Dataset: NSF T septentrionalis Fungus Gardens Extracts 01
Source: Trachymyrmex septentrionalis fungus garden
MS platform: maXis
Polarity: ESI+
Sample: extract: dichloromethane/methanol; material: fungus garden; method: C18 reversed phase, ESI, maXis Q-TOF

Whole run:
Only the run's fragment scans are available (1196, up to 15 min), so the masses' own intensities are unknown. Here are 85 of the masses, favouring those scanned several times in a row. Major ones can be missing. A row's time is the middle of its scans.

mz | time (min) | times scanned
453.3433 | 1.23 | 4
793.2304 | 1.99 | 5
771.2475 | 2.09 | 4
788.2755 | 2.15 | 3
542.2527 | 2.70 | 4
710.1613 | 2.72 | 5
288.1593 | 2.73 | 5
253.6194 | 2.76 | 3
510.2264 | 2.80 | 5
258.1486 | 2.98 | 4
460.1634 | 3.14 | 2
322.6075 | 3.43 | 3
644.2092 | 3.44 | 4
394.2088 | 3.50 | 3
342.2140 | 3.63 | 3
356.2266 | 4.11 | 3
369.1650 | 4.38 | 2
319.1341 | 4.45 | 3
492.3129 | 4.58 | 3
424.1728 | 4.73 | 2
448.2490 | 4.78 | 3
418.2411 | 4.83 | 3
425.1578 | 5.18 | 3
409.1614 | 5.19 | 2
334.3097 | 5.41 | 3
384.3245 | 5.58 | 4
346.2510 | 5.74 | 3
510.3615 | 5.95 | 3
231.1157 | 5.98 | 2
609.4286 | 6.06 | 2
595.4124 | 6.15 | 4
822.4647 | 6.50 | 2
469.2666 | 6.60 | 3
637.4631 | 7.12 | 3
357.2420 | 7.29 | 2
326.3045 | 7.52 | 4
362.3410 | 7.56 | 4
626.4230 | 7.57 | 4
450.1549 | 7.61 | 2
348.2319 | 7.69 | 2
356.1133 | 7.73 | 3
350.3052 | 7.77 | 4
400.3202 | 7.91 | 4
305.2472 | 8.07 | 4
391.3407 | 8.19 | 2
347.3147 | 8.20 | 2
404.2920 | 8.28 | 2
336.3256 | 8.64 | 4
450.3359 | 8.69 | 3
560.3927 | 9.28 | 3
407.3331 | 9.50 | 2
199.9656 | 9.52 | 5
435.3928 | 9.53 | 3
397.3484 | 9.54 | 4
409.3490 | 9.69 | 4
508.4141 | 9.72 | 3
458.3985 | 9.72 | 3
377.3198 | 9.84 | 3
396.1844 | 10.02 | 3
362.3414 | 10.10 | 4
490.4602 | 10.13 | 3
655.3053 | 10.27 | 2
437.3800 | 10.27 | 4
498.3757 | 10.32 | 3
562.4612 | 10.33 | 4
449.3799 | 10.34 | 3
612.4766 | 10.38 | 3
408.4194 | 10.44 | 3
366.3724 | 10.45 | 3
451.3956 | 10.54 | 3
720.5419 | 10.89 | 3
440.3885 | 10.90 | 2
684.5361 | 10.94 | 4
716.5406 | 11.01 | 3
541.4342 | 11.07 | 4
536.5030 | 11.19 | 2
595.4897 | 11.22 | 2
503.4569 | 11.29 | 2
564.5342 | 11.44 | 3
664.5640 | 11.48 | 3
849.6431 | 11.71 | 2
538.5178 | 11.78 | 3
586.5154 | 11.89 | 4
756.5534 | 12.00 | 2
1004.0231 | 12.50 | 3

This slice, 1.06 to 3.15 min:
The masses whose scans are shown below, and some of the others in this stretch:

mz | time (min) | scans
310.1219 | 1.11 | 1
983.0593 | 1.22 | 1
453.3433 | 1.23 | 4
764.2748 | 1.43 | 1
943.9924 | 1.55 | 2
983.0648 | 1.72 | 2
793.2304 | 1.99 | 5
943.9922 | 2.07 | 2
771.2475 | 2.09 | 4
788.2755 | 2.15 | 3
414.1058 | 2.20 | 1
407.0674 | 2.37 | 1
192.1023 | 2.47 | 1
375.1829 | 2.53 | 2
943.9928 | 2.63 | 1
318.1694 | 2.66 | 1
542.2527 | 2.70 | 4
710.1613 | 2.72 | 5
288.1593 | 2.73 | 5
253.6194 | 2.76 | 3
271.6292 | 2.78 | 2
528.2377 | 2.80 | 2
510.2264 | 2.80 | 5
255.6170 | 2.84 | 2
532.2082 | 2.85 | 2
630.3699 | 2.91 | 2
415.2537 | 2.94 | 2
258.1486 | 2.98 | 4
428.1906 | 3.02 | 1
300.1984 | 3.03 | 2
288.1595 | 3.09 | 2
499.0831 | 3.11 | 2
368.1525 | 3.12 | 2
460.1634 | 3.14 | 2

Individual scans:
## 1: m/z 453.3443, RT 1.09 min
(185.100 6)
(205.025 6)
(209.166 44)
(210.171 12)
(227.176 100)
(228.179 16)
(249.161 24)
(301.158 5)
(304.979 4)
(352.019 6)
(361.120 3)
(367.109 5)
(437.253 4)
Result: Ion formula probably C24H45N4O4+. This scan alone may not settle the call.
Peak assignments:
  227.176 C12H23N2O2+

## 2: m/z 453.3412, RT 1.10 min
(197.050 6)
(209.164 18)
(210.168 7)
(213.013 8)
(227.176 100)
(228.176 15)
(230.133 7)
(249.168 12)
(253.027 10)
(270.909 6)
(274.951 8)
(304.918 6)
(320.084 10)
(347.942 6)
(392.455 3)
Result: Ion formula probably C24H45N4O4+. This scan alone may not settle the call.

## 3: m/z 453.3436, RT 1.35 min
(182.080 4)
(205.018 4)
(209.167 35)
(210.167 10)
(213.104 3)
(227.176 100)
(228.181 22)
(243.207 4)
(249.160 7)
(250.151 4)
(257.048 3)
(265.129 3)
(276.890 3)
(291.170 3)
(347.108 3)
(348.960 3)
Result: Ion formula probably C24H45N4O4+. This scan alone may not settle the call.
Peak assignments:
  227.176 C12H23N2O2+
  249.160 C14H21N2O2+

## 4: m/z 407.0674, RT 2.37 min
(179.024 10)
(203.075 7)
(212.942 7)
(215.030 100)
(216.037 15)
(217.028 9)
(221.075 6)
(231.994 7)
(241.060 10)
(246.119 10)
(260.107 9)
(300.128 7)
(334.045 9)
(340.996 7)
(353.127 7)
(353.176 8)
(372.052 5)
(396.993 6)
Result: Best formula C19H13F3N2O3S as [M+H]+; not identified further.
Peak assignments:
  260.107 C18H14NO+

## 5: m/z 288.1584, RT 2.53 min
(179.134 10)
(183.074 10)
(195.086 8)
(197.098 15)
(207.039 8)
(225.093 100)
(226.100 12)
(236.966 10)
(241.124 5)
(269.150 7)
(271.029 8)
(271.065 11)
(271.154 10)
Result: Ion formula probably C17H22NO3+. This scan alone may not settle the call. Some main peaks are unassigned, so the spectrum may be mixed.

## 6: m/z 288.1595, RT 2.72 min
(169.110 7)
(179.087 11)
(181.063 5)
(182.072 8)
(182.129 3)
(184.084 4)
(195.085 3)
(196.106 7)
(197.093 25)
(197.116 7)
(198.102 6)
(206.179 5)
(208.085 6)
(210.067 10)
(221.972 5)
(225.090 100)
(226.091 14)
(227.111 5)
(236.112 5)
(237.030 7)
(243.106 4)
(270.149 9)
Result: Ion formula C17H22NO3+; adduct and structure open. This scan alone may not settle the call.
Peak assignments:
  225.090 C15H13O2+
  270.149 C17H20NO2+ (H2O lost)

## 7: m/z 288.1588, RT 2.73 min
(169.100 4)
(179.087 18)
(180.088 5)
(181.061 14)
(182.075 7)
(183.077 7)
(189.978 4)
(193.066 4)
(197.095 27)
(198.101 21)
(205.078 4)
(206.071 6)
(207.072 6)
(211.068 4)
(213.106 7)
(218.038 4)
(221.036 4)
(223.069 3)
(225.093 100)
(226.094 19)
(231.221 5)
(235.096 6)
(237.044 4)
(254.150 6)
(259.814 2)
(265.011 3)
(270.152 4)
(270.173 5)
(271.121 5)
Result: Ion formula C17H22NO3+; adduct and structure open. This scan alone may not settle the call.

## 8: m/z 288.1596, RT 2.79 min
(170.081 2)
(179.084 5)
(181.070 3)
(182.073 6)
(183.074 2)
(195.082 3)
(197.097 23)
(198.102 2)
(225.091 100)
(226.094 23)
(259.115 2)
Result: Ion formula C17H22NO3+; adduct and structure open. This scan alone may not settle the call.
Peak assignments:
  179.084 C14H11+
  225.091 C15H13O2+

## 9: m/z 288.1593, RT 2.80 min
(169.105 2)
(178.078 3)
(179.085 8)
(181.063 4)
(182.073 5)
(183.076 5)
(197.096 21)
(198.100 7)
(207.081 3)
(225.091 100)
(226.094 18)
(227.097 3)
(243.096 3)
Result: C17H22NO3+; most likely C17H18O3 as [M+NH4]+. No structure assigned.
Peak assignments:
  179.085 C14H11+
  197.096 C14H13O+ (C3H9NO2 lost)
  225.091 C15H13O2+

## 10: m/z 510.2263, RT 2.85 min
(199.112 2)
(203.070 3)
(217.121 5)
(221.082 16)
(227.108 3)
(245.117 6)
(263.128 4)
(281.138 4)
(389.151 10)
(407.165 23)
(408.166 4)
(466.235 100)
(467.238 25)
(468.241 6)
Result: Precursor loses CO2 to 466.235. Candidate ion formulas, none certain: C24H36N3O7S+ 0.09. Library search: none.

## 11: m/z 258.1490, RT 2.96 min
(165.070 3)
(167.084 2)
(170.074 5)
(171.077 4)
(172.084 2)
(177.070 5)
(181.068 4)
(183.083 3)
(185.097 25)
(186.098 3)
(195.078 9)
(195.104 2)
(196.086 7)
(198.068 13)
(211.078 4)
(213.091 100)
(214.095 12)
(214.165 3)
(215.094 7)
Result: Ion formula C16H20NO2+; adduct and structure open.
Peak assignments:
  177.070 C14H9+
  185.097 C13H13O+ (C3H7NO lost)
  198.068 C13H10O2+•
  213.091 C14H13O2+ (C2H7N lost)

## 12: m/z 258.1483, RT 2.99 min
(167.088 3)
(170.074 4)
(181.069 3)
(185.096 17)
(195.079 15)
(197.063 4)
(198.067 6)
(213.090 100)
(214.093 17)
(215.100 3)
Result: Precursor loses C2H7N to 213.090. Candidate ion formulas, none certain: C16H20NO2+ 0.75. If right, neutral C16H19NO2, [M+H]+. Assuming C16H20NO2+: peaks explained: 213.090 C14H13O2+, 185.096 C13H13O+. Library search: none.

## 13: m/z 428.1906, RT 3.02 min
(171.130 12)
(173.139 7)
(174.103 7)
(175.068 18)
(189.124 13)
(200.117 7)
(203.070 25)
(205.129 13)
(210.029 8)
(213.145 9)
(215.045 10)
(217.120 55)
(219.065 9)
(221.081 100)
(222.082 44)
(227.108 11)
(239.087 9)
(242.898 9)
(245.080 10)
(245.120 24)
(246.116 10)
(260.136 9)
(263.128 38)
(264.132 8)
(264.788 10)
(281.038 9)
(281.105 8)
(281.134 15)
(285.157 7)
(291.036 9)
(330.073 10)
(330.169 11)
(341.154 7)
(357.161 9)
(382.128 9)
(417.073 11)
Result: Ion formula probably C20H30NO9+. This scan alone may not settle the call.

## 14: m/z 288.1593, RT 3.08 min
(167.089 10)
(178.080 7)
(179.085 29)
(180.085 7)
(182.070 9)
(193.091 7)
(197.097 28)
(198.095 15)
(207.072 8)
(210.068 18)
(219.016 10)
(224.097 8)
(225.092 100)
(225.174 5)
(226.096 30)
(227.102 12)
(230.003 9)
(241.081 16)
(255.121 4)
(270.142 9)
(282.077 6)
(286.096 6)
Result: Ion formula probably C17H22NO3+. This scan alone may not settle the call.
Peak assignments:
  179.085 C14H11+
  210.068 C14H10O2+•
  225.092 C15H13O2+

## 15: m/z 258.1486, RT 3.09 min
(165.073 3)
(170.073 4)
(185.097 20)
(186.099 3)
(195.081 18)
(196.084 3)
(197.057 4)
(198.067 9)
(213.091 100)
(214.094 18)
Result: Ion formula C16H20NO2+; adduct and structure open.
Peak assignments:
  185.097 C13H13O+ (C3H7NO lost)
  195.081 C14H11O+
  213.091 C14H13O2+ (C2H7N lost)

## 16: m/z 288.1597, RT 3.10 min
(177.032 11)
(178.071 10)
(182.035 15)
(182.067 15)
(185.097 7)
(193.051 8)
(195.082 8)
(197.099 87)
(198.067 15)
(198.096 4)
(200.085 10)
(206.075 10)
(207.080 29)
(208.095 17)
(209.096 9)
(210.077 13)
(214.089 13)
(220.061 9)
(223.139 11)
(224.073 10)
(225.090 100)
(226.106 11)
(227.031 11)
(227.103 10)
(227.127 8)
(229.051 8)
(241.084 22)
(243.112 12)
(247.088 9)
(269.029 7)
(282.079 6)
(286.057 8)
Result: Ion formula probably C17H22NO3+. Some main peaks are unassigned, so the spectrum may be mixed.

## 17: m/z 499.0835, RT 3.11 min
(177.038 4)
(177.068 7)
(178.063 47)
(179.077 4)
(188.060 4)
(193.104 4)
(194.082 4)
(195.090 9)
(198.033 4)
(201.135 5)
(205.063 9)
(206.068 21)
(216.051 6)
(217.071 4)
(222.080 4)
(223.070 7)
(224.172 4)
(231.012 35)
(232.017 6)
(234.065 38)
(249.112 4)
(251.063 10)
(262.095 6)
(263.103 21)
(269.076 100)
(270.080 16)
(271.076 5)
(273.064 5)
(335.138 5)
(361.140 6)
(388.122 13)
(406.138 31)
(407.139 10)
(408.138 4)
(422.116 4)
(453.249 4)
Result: Reads as calcium adduct ion (CaC16H24N2O12Na+).

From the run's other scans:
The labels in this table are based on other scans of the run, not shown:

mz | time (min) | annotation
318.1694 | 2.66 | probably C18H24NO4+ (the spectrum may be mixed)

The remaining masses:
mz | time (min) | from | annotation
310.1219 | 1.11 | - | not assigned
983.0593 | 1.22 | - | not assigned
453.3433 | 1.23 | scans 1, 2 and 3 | tentatively C24H45N4O4+
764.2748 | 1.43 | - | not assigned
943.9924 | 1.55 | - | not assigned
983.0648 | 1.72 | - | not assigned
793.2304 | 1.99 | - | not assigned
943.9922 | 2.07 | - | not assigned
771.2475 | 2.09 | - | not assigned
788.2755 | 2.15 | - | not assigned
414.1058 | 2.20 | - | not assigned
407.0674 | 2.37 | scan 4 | probably C19H13F3N2O3S [M+H]+
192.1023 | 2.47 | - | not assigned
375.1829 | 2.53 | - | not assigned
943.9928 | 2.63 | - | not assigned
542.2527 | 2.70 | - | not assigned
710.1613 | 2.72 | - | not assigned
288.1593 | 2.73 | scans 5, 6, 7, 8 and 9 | probably C17H18O3 [M+NH4]+
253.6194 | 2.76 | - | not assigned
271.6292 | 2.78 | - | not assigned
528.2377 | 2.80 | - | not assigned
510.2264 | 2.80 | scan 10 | not assigned
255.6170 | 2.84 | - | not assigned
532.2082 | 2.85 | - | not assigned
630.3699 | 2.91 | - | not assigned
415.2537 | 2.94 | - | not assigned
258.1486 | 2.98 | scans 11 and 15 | C16H20NO2+
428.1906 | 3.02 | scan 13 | tentatively C20H30NO9+
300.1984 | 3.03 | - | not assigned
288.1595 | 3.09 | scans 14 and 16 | tentatively C17H22NO3+
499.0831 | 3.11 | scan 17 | probably a calcium adduct ion
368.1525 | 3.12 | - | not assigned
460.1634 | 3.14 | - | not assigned